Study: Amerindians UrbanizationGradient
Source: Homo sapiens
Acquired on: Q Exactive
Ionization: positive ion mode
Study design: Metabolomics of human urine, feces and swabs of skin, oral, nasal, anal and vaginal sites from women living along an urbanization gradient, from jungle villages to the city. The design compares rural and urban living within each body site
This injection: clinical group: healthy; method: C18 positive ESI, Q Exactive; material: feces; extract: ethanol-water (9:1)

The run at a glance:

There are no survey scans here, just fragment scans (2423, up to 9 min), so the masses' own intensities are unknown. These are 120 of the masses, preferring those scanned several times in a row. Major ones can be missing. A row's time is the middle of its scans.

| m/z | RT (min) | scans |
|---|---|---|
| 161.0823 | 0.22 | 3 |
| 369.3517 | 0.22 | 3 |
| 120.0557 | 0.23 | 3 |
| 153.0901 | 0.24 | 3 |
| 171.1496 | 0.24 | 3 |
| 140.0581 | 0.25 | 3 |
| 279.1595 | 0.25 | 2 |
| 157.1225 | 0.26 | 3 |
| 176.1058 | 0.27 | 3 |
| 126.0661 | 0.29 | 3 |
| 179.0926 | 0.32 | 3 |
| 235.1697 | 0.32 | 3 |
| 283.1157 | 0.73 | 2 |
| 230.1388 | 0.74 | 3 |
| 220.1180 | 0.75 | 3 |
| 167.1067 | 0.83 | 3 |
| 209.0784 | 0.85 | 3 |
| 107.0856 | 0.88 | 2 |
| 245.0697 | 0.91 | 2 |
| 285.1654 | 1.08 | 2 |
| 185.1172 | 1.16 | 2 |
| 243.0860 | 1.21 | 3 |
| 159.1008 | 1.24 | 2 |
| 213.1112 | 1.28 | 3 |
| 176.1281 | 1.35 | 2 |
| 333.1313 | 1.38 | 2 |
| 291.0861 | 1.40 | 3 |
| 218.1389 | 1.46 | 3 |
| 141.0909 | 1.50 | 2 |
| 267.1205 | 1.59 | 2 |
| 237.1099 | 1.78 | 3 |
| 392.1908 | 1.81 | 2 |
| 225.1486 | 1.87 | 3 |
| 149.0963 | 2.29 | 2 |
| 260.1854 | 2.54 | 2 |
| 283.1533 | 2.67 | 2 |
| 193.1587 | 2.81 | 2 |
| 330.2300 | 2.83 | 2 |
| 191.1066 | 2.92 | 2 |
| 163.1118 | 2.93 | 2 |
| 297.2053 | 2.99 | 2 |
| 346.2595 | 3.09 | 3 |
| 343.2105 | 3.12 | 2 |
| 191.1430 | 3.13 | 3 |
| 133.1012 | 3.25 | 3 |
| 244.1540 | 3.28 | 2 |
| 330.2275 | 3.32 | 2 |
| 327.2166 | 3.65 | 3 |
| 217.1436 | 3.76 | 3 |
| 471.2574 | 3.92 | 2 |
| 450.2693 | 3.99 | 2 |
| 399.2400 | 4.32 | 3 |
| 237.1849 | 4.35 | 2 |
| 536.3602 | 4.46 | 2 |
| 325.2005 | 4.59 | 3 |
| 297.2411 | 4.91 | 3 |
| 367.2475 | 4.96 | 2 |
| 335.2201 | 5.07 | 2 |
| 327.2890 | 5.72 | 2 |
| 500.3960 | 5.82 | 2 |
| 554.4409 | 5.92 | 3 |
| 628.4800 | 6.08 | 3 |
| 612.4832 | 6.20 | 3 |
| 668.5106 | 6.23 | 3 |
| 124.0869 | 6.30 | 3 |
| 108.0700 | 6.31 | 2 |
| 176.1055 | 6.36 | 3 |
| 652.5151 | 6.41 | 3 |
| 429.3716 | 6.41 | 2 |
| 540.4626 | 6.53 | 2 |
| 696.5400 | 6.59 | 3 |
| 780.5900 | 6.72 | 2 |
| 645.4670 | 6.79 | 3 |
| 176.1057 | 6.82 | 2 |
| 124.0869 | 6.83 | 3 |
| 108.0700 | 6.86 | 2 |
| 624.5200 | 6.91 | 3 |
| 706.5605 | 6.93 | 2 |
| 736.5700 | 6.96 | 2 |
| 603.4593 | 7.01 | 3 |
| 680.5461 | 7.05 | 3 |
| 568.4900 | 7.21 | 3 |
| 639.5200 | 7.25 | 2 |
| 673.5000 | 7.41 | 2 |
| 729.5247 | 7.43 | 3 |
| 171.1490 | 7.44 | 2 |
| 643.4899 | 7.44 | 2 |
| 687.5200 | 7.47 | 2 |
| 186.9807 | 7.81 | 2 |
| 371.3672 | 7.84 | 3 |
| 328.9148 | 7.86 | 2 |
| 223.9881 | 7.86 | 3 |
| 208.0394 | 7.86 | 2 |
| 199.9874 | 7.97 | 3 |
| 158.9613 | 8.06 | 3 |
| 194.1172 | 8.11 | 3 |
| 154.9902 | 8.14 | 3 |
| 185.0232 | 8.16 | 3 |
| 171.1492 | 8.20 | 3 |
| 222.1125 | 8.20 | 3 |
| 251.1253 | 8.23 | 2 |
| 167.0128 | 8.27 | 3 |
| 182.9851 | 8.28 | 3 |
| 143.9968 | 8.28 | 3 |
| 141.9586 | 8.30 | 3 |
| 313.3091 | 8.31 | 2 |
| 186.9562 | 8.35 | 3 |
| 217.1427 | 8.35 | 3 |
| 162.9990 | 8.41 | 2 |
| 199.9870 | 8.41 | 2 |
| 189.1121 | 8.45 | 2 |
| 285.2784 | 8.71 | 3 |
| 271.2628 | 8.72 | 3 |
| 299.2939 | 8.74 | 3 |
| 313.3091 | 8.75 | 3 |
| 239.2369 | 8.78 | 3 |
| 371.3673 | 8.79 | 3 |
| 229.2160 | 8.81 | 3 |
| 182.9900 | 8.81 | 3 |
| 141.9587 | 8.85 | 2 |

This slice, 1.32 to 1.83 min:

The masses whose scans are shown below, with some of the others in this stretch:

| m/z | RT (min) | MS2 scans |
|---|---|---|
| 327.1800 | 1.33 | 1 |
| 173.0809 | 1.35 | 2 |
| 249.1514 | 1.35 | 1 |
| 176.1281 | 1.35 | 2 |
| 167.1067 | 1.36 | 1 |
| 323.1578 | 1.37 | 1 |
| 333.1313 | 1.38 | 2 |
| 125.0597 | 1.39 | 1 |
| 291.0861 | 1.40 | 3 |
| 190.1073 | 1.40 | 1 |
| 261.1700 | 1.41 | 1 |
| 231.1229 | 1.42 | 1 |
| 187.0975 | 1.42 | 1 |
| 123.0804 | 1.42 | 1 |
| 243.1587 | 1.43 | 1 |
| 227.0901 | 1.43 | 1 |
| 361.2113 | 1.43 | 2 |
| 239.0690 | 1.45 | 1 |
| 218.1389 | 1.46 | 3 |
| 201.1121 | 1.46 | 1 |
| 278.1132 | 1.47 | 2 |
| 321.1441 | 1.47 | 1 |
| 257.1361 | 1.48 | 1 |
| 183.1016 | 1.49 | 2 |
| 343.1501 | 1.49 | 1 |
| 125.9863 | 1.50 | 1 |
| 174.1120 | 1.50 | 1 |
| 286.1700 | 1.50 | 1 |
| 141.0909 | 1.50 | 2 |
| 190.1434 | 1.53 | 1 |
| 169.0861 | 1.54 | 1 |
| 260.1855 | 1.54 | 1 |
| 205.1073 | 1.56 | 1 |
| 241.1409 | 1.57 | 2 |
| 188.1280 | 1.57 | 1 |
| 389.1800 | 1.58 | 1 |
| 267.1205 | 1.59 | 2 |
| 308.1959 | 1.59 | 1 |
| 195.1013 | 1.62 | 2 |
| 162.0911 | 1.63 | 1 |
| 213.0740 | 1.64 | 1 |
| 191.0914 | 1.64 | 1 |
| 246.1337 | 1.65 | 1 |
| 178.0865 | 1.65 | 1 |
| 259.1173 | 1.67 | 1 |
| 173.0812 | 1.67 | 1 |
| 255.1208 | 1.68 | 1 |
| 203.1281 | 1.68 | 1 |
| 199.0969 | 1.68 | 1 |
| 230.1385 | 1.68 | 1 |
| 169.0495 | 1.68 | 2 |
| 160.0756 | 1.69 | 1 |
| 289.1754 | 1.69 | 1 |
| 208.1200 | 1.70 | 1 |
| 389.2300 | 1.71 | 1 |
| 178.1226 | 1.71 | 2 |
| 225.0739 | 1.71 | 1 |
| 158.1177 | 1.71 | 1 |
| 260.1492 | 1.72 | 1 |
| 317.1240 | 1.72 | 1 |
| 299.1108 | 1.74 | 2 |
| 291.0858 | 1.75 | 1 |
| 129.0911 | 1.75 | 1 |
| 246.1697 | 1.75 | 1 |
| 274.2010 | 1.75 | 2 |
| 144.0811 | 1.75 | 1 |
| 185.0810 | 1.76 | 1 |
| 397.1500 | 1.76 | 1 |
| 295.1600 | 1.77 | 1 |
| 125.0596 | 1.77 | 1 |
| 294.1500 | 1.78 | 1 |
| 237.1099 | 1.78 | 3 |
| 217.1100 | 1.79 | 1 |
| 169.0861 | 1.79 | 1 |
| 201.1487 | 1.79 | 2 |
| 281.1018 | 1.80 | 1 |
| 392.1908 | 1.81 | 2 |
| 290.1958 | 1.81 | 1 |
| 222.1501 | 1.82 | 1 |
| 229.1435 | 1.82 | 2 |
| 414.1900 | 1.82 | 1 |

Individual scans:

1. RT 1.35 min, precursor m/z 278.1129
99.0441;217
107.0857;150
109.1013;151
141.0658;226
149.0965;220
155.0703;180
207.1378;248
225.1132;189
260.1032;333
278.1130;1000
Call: Tentative composition C13H16N3O4+.
Peak assignments: 278.1130: C13H16N3O4+ precursor | 260.1032: C13H14N3O3+ loss of H2O | 155.0703: C8H11O3+ | 149.0965: C10H13O+ | 141.0658: C6H9N2O2+ | 109.1013: C8H13+ | 107.0857: C8H11+ | 99.0441: C5H7O2+

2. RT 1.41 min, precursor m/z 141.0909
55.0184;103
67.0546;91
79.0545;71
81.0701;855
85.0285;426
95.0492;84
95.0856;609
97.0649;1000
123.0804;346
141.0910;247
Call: The ion is C8H13O2+.
Peak assignments: 141.0910: C8H13O2+ precursor | 97.0649: C6H9O+ loss of C2H4O | 95.0856: C7H11+ loss of CH2O2 | 95.0492: C6H7O+ loss of C2H6O | 85.0285: C4H5O2+ loss of C4H8 | 81.0701: C6H9+ loss of C2H4O2 | 79.0545: C6H7+ loss of C2H6O2 | 67.0546: C5H7+ loss of C3H6O2 | 55.0184: C3H3O+ loss of C5H10O

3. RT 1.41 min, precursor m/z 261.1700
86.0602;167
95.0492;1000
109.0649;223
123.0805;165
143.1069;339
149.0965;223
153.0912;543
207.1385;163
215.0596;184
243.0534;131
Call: Tentative composition C13H25O5+.
Peak assignments: 207.1385: C13H19O2+ loss of 3 H2O | 149.0965: C10H13O+ | 143.1069: C8H15O2+ | 109.0649: C7H9O+ | 95.0492: C6H7O+

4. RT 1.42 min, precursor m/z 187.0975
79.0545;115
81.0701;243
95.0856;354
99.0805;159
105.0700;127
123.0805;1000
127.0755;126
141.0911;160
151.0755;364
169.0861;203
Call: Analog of Azelaic acid (O=C(O)CCCCCCCC(=O)O); mass difference -2.0157, -H2. Formula C9H14O4, [M+H]+. The formula is firmer than the structure.
Peak assignments: 169.0861: C9H13O3+ loss of H2O | 151.0755: C9H11O2+ loss of 2 H2O | 141.0911: C8H13O2+ loss of CH2O2 | 105.0700: C8H9+ | 99.0805: C6H11O+ loss of C3H4O3 | 95.0856: C7H11+ loss of C2H4O4 | 81.0701: C6H9+ | 79.0545: C6H7+

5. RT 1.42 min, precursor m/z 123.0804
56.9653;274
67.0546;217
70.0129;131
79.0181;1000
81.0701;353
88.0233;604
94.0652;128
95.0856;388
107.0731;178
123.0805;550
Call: Likely formula C8H10O ([M+H]+, ion C8H11O+).
Peak assignments: 95.0856: C7H11+ loss of CO | 81.0701: C6H9+ loss of C2H2O | 79.0181: C5H3O+ loss of C3H8 | 67.0546: C5H7+ loss of C3H4O

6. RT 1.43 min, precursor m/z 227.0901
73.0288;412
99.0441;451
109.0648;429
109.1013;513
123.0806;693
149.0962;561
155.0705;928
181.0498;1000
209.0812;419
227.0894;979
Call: Low-mass fragments fit 155.0705 C8H11O3+, 109.1013 C8H13+, 73.0288 C3H5O2+.

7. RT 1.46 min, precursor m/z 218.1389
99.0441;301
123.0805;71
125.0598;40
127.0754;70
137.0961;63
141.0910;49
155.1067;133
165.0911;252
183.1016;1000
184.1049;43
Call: Likely formula C10H16O4 ([M+NH4]+, ion C10H20NO4+).
Possible structures for C10H16O4 [M+NH4]+ (probability): 6,9-dioxo-decanoic acid, CC(=O)CCC(=O)CCCCC(=O)O 0.18 | not listed 0.82
Peak assignments: 183.1016: C10H15O3+ loss of H2O + NH3 | 165.0911: C10H13O2+ loss of 2 H2O + NH3 | 155.1067: C9H15O2+ loss of CH5NO2 | 141.0910: C8H13O2+ loss of C2H7NO2 | 137.0961: C9H13O+ | 127.0754: C7H11O2+ loss of C3H9NO2 | 99.0441: C5H7O2+

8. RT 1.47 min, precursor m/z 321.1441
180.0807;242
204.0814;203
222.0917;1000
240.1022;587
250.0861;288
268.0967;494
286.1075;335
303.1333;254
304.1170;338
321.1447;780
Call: Likely formula C16H20N2O5 ([M+H]+, ion C16H21N2O5+).
Peak assignments: 321.1447: C16H21N2O5+ precursor | 304.1170: C16H18NO5+ loss of NH3 | 303.1333: C16H19N2O4+ loss of H2O | 286.1075: C16H16NO4+ loss of H2O + NH3 | 268.0967: C16H14NO3+ loss of 2 H2O + NH3 | 250.0861: C16H12NO2+ | 240.1022: C15H14NO2+ | 222.0917: C15H12NO+ | 204.0814: C15H10N+ | 180.0807: C13H10N+

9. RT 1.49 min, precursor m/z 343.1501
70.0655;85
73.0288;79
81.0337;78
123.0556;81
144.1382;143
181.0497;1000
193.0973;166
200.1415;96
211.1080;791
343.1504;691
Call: Tentative composition C15H23N2O7+.
Peak assignments: 343.1504: C15H23N2O7+ precursor | 211.1080: C10H15N2O3+ | 193.0973: C10H13N2O2+ | 181.0497: C9H9O4+ | 144.1382: C8H18NO+ | 123.0556: C6H7N2O+ | 81.0337: C5H5O+ | 73.0288: C3H5O2+ | 70.0655: C4H8N+

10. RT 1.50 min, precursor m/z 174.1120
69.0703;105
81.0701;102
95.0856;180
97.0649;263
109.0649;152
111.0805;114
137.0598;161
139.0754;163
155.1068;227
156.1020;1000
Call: The ion is C8H16NO3+.
Peak assignments: 156.1020: C8H14NO2+ loss of H2O | 139.0754: C8H11O2+ loss of H2O + NH3 | 111.0805: C7H11O+ loss of CH5NO2 | 109.0649: C7H9O+ | 97.0649: C6H9O+ loss of C2H7NO2 | 95.0856: C7H11+ loss of CH5NO3 | 81.0701: C6H9+ loss of C2H7NO3 | 69.0703: C5H9+

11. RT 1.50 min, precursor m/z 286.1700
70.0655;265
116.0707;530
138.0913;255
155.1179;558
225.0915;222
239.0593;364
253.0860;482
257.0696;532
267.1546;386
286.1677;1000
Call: Low-mass fragments fit 70.0655 C4H8N+. Commonly read as 70.0655 (proline immonium), though other structures fit.

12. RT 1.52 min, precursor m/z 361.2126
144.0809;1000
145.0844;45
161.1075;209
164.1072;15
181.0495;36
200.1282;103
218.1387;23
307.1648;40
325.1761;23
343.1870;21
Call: Likely formula C20H28N2O4 ([M+H]+, ion C20H29N2O4+).
Possible structures for C20H28N2O4 [M+H]+ (probability): O=C(CCCCCCCC(O)C(=O)O)NCCc1c[nH]c2ccccc12 (in silico) 0.14 | O=C(O)CCCCCCC(O)CC(=O)NCCc1c[nH]c2ccccc12 (in silico) 0.05 | not listed 0.81
Peak assignments: 200.1282: C10H18NO3+ | 161.1075: C10H13N2+ | 144.0809: C10H10N+

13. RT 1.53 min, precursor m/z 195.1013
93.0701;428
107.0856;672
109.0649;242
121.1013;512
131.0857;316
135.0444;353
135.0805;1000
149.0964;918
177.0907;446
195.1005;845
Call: Ion C11H15O3+; neutral C11H14O3, RDBE 5; structure open.
Peak assignments: 195.1005: C11H15O3+ precursor | 177.0907: C11H13O2+ loss of H2O | 149.0964: C10H13O+ loss of CH2O2 | 135.0805: C9H11O+ loss of C2H4O2 | 135.0444: C8H7O2+ loss of C3H8O | 131.0857: C10H11+ loss of CH2O2 + H2O | 109.0649: C7H9O+ loss of C4H6O2 | 107.0856: C8H11+ loss of C3H4O3 | 93.0701: C7H9+

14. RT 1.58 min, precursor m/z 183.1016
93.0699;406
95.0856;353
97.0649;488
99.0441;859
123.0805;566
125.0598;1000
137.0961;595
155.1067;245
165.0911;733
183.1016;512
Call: The ion is C10H15O3+. Possibly formed in the source.
Peak assignments: 183.1016: C10H15O3+ precursor | 165.0911: C10H13O2+ loss of H2O | 155.1067: C9H15O2+ loss of CO | 137.0961: C9H13O+ loss of CH2O2 | 125.0598: C7H9O2+ loss of C3H6O | 99.0441: C5H7O2+ loss of C5H8O | 97.0649: C6H9O+ loss of C4H6O2 | 95.0856: C7H11+ loss of C3H4O3 | 93.0699: C7H9+ loss of C3H6O3

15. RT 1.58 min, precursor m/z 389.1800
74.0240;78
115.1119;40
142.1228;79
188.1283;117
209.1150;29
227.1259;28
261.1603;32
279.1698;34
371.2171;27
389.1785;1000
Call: Mass differences fit C6H10O5 to 227.1259. Low-mass fragments fit 74.0240 C2H4NO2+.

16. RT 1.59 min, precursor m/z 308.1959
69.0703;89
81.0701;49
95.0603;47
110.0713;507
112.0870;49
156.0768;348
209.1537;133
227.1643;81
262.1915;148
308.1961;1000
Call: C16H25N3O3, seen as [M+H]+: FA 10:1 amide of histidine.
Peak assignments: 308.1961: C16H26N3O3+ precursor | 262.1915: C15H24N3O+ loss of CH2O2 | 227.1643: C13H23O3+ loss of C3H3N3 | 209.1537: C13H21O2+ loss of C3H5N3O | 156.0768: C6H10N3O2+ | 112.0870: C5H10N3+ | 110.0713: C5H8N3+ | 95.0603: C5H7N2+ | 81.0701: C6H9+ | 69.0703: C5H9+

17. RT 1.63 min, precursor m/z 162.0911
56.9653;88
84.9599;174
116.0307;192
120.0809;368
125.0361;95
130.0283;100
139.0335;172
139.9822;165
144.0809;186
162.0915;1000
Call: Likely formula C10H11NO ([M+H]+, ion C10H12NO+).

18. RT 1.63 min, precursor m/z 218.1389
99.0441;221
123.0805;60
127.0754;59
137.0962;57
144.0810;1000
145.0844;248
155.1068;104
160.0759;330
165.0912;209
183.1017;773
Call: Likely formula C10H16O4 ([M+NH4]+, ion C10H20NO4+).

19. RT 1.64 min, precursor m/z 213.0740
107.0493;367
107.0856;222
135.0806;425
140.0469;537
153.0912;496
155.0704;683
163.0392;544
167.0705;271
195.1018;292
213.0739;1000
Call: Tentative composition C8H14NaO5+. The call may need more than this one scan.
Peak assignments: 213.0739: C8H14NaO5+ precursor | 155.0704: C8H11O3+ | 140.0469: C7H8O3+• | 107.0493: C7H7O+

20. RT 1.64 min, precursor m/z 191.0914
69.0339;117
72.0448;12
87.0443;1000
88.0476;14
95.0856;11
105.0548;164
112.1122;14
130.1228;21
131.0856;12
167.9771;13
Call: Likely formula C8H14O5 ([M+H]+, ion C8H15O5+).
Possible structures for C8H14O5 [M+H]+ (probability): CC(O)CC(=O)OC(C)CC(=O)O 0.26 | not listed 0.74
Peak assignments: 105.0548: C4H9O3+ loss of C4H6O2 | 87.0443: C4H7O2+ | 69.0339: C4H5O+

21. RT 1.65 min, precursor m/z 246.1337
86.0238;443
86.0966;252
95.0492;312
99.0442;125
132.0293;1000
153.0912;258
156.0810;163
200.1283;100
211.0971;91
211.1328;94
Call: Likely formula C11H19NO5 ([M+H]+, ion C11H20NO5+). A better scan would help confirm this.
Possible structures for C11H19NO5 [M+H]+ (probability): CCCCCC(=O)CC(NCC(=O)O)C(=O)O (in silico) 0.18 | not listed 0.82
Peak assignments: 211.0971: C11H15O4+ loss of H2O + NH3 | 200.1283: C10H18NO3+ loss of CH2O2 | 156.0810: C11H10N+ | 153.0912: C9H13O2+ loss of C2H7NO3 | 132.0293: C4H6NO4+ | 99.0442: C5H7O2+ | 95.0492: C6H7O+ | 86.0966: C5H12N+ | 86.0238: C3H4NO2+

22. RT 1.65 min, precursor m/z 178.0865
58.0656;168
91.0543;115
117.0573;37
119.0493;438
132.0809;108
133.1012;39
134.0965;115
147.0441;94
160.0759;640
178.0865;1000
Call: Likely formula C10H11NO2 ([M+H]+, ion C10H12NO2+).
Possible structures for C10H11NO2 [M+H]+ (probability): CN1CC23CC1C=CC2=CC(=O)O3 0.06 | 3-(methylaminomethyl)-3H-2-benzofuran-1-one, CNCC1OC(=O)c2ccccc21 0.06 | not listed 0.88
Peak assignments: 178.0865: C10H12NO2+ precursor | 160.0759: C10H10NO+ loss of H2O | 147.0441: C9H7O2+ loss of CH5N | 134.0965: C9H12N+ loss of CO2 | 132.0809: C9H10N+ loss of CH2O2 | 119.0493: C8H7O+ loss of C2H5NO | 91.0543: C7H7+ loss of C3H5NO2 | 58.0656: C3H8N+

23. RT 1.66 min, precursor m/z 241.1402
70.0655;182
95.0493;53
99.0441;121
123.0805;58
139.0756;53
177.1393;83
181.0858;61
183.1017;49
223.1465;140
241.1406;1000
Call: Unassigned.

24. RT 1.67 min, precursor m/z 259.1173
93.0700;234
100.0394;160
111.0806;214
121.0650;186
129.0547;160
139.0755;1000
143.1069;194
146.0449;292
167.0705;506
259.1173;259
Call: Tentative composition C12H19O6+.
Peak assignments: 259.1173: C12H19O6+ precursor | 167.0705: C9H11O3+ loss of C3H8O3 | 143.1069: C8H15O2+ | 139.0755: C8H11O2+ | 129.0547: C6H9O3+ | 121.0650: C8H9O+ | 111.0806: C7H11O+ | 93.0700: C7H9+

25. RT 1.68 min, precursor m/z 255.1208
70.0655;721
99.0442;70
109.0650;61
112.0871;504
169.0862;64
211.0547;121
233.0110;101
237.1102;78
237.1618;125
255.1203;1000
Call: Mass differences fit H2O to 237.1102. Low-mass fragments fit 99.0442 C5H7O2+, 70.0655 C4H8N+. Commonly read as 70.0655 (proline immonium), though other structures fit.

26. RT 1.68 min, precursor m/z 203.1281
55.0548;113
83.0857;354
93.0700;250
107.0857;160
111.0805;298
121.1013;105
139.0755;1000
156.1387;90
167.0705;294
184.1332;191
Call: [M+H]+ of C10H18O4; a weak lead is Sebacic acid, O=C(O)CCCCCCCCC(=O)O or something close to it.
Possible structures for C10H18O4 [M+H]+ (probability): Sebacic acid, O=C(O)CCCCCCCCC(=O)O 0.42 | not listed 0.58
Peak assignments: 139.0755: C8H11O2+ | 111.0805: C7H11O+ loss of C3H8O3 | 107.0857: C8H11+ | 93.0700: C7H9+ | 83.0857: C6H11+ | 55.0548: C4H7+

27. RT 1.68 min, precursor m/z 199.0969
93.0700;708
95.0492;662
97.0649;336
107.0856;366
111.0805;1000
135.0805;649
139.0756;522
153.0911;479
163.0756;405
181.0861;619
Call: Likely formula C10H14O4 ([M+H]+, ion C10H15O4+).
Possible structures for C10H14O4 [M+H]+ (probability): 1-(2-methyl-5-oxooxolan-2-yl)pentane-1,4-dione, CC(=O)CCC(=O)C1(C)CCC(=O)O1 0.10 | not listed 0.90
Peak assignments: 181.0861: C10H13O3+ loss of H2O | 163.0756: C10H11O2+ loss of 2 H2O | 153.0911: C9H13O2+ loss of CH2O2 | 139.0756: C8H11O2+ loss of C2H4O2 | 135.0805: C9H11O+ loss of CH2O2 + H2O | 111.0805: C7H11O+ loss of C3H4O3 | 107.0856: C8H11+ loss of C2H4O4 | 97.0649: C6H9O+ | 95.0492: C6H7O+ | 93.0700: C7H9+

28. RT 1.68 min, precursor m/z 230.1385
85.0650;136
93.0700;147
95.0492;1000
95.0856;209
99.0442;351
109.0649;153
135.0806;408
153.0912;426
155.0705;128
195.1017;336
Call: The ion is C11H20NO4+.
Peak assignments: 195.1017: C11H15O3+ loss of H2O + NH3 | 155.0705: C8H11O3+ loss of C3H9NO | 153.0912: C9H13O2+ loss of C2H7NO2 | 135.0806: C9H11O+ | 109.0649: C7H9O+ | 99.0442: C5H7O2+ | 95.0856: C7H11+ | 95.0492: C6H7O+ | 93.0700: C7H9+ | 85.0650: C5H9O+

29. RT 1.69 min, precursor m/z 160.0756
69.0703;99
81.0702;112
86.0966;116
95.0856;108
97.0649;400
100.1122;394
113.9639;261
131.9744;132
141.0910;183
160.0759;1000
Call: Likely formula C10H9NO ([M+H]+, ion C10H10NO+).

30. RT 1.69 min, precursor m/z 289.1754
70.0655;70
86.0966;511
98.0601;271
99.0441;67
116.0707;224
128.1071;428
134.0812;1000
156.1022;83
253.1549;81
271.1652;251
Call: Likely formula C13H24N2O5 ([M+H]+, ion C13H25N2O5+). Likely class: Carboxylic acids and derivatives.
Peak assignments: 271.1652: C13H23N2O4+ loss of H2O | 253.1549: C13H21N2O3+ loss of 2 H2O | 156.1022: C8H14NO2+ | 134.0812: C5H12NO3+ | 128.1071: C7H14NO+ | 116.0707: C5H10NO2+ | 99.0441: C5H7O2+ | 98.0601: C5H8NO+ | 86.0966: C5H12N+ | 70.0655: C4H8N+

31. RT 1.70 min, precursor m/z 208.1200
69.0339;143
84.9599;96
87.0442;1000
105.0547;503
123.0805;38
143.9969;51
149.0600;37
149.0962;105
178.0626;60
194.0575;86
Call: Low-mass fragments fit 105.0547 C4H9O3+, 87.0442 C4H7O2+.

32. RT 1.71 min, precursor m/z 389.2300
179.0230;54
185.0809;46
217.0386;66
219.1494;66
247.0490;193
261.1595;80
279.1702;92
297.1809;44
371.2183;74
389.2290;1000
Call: Mass differences fit H2O to 371.2183.

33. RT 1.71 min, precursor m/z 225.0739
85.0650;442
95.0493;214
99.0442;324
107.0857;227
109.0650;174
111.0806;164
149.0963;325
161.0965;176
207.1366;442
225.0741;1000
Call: Likely formula C9H14O5 ([M+Na]+, ion C9H14NaO5+).
Peak assignments: 225.0741: C9H14NaO5+ precursor | 111.0806: C7H11O+ | 109.0650: C7H9O+ | 107.0857: C8H11+ | 99.0442: C5H7O2+ | 95.0493: C6H7O+ | 85.0650: C5H9O+

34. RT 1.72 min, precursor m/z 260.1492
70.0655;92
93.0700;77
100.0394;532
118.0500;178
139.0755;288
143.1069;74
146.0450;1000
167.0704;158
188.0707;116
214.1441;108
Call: Likely formula C12H21NO5 ([M+H]+, ion C12H22NO5+).
Peak assignments: 214.1441: C11H20NO3+ loss of CH2O2 | 167.0704: C9H11O3+ | 146.0450: C5H8NO4+ | 143.1069: C8H15O2+ | 139.0755: C8H11O2+ | 118.0500: C4H8NO3+ | 100.0394: C4H6NO2+ | 93.0700: C7H9+ | 70.0655: C4H8N+

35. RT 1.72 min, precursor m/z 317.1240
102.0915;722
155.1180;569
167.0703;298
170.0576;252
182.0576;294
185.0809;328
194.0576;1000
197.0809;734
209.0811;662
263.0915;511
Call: Likely formula C14H20O8 ([M+H]+, ion C14H21O8+).
Peak assignments: 263.0915: C14H15O5+ loss of 3 H2O | 209.0811: C11H13O4+ | 197.0809: C10H13O4+ | 194.0576: C10H10O4+• | 185.0809: C9H13O4+ | 182.0576: C9H10O4+• | 170.0576: C8H10O4+• | 167.0703: C9H11O3+

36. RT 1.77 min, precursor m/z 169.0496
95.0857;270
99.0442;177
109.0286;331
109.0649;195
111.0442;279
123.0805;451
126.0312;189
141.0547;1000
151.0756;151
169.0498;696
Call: Likely formula C8H8O4 ([M+H]+, ion C8H9O4+).
Possible structures for C8H8O4 [M+H]+ (probability): 2,6-Dimethoxyquinone, COC1=CC(=O)C=C(OC)C1=O 0.18 | 2,5-Dimethoxy-1,4-benzoquinone, COC1=CC(=O)C(OC)=CC1=O 0.14 | 4,5-dimethoxycyclohexa-3,5-diene-1,2-dione, COC1=CC(=O)C(=O)C=C1OC 0.05 | 3,5-dimethoxycyclohexa-3,5-diene-1,2-dione, COC1=CC(=O)C(=O)C(OC)=C1 0.04 | not listed 0.59
Peak assignments: 169.0498: C8H9O4+ precursor | 141.0547: C7H9O3+ loss of CO | 126.0312: C6H6O3+• | 111.0442: C6H7O2+ loss of C2H2O2 | 109.0286: C6H5O2+ loss of C2H4O2 | 99.0442: C5H7O2+ loss of C3H2O2

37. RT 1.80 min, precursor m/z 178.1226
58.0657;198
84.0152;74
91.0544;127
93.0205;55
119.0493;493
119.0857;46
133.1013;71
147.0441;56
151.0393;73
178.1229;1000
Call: The ion is C11H16NO+.
Possible structures for C11H16NO [M]+ (probability): (2-formylphenyl)methyl-trimethylazanium, C[N+](C)(C)Cc1ccccc1C=O 0.16 | trimethyl(phenacyl)azanium, C[N+](C)(C)CC(=O)c1ccccc1 0.09 | (3-formylphenyl)methyl-trimethylazanium, C[N+](C)(C)Cc1cccc(C=O)c1 0.06 | not listed 0.69
Peak assignments: 178.1229: C11H16NO+ precursor | 119.0857: C9H11+ loss of C2H5NO | 119.0493: C8H7O+ loss of C3H9N | 93.0205: C5H3NO+• | 91.0544: C7H7+ loss of C4H9NO | 58.0657: C3H8N+

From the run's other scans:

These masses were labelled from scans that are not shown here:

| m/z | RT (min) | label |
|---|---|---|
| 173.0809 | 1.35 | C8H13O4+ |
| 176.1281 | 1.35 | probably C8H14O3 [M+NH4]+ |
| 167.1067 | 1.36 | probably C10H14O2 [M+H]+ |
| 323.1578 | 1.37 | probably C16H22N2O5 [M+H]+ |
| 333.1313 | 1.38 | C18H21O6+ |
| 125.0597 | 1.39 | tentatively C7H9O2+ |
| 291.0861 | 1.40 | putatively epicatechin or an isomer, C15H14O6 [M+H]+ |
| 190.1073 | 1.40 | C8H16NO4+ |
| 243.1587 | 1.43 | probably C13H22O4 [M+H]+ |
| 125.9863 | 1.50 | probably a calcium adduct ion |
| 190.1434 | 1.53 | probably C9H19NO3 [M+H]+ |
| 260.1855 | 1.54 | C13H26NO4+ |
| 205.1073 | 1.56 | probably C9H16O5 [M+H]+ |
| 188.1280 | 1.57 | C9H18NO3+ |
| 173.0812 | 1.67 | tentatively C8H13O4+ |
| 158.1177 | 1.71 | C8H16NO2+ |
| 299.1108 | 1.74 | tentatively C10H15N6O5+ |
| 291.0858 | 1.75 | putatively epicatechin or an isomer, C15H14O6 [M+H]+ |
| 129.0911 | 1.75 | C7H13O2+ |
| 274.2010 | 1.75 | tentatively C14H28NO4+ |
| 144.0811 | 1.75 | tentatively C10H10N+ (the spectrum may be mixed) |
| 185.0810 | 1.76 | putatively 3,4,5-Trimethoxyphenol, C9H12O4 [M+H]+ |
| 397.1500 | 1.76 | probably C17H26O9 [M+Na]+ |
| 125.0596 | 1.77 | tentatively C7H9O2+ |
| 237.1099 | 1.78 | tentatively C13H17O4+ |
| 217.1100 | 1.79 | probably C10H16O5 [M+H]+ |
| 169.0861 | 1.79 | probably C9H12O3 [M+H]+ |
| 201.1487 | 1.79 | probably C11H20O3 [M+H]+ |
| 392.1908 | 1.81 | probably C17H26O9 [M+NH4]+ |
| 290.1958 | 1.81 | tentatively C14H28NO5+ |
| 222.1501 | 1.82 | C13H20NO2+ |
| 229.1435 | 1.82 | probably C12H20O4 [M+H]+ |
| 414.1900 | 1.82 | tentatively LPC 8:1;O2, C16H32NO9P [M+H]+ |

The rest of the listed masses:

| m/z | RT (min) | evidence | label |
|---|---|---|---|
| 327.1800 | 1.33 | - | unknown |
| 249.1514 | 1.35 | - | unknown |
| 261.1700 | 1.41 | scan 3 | tentatively C13H25O5+ |
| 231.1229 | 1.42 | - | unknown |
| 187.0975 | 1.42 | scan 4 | probably C9H14O4 [M+H]+ |
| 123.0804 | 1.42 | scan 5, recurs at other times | probably C8H10O [M+H]+ (perhaps background, or a peak's tail) |
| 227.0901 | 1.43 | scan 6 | unknown |
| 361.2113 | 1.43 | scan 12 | probably C20H28N2O4 [M+H]+ |
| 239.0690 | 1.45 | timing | probably [M+K]+ of the molecule that gives 218.1389 (C10H16O4) |
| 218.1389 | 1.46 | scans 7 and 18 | probably C10H16O4 [M+NH4]+ |
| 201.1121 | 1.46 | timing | probably [M+H]+ of the molecule that gives 218.1389 (C10H16O4) |
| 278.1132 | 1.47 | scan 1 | tentatively C13H16N3O4+ |
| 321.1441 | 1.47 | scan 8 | probably C16H20N2O5 [M+H]+ |
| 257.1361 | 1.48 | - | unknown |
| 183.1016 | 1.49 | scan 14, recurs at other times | C10H15O3+ (perhaps background, or a peak's tail) |
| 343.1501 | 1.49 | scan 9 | tentatively C15H23N2O7+ |
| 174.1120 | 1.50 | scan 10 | C8H16NO3+ |
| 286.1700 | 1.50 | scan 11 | unknown |
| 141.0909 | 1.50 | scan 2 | C8H13O2+ |
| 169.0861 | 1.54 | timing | probably [M+H-2H2O]+ of the molecule that gives 205.1073 (C9H16O5) |
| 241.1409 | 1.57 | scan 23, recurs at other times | unknown (perhaps background, or a peak's tail) |
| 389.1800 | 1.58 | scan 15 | unknown |
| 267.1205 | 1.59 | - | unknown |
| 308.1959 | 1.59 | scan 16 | putatively FA 10:1 amide of histidine, C16H25N3O3 [M+H]+ |
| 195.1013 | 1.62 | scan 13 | C11H15O3+ |
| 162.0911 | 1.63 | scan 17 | probably C10H11NO [M+H]+ |
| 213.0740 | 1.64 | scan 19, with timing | probably [M+Na]+ of the molecule that gives 191.0914 (C8H14O5) |
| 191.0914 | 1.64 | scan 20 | probably C8H14O5 [M+H]+ |
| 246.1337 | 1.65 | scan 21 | probably C11H19NO5 [M+H]+ |
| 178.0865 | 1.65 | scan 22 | probably C10H11NO2 [M+H]+ |
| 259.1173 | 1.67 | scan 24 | tentatively C12H19O6+ |
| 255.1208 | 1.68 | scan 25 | unknown |
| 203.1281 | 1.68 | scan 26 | tentatively Sebacic acid or an isomer, C10H18O4 [M+H]+ |
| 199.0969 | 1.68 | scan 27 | probably C10H14O4 [M+H]+ |
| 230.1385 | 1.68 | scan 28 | C11H20NO4+ |
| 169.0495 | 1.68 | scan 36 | probably C8H8O4 [M+H]+ |
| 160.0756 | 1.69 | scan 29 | probably C10H9NO [M+H]+ |
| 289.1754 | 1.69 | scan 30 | probably C13H24N2O5 [M+H]+ |
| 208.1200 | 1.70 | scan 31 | unknown |
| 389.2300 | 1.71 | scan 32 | unknown |
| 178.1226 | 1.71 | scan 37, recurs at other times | C11H16NO+ (perhaps background, or a peak's tail) |
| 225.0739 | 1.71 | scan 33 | probably C9H14O5 [M+Na]+ |
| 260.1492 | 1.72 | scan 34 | probably C12H21NO5 [M+H]+ |
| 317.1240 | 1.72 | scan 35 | probably C14H20O8 [M+H]+ |
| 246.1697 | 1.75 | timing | probably [M+NH4]+ of the molecule that gives 229.1435 (C12H20O4) |
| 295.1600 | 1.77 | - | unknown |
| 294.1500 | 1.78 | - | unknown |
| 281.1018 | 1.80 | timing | probably [M+H-2H2O]+ of the molecule that gives 317.1240 (C14H20O8) |

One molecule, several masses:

- At 1.46 min, 3 masses probably come from one molecule, C10H16O4: 218.1389 [M+NH4]+, 201.1121 [M+H]+ and 239.0690 [M+K]+.
- At 1.56 min, 2 masses probably come from one molecule, C9H16O5: 205.1073 [M+H]+ and 169.0861 [M+H-2H2O]+.
- At 1.64 min, 2 masses probably come from one molecule, C8H14O5: 191.0914 [M+H]+ and 213.0740 [M+Na]+.
- At 1.72 min, 2 masses probably come from one molecule, C14H20O8: 317.1240 [M+H]+ and 281.1018 [M+H-2H2O]+.
- At 1.82 min, 2 masses probably come from one molecule, C12H20O4: 229.1435 [M+H]+ and 246.1697 [M+NH4]+.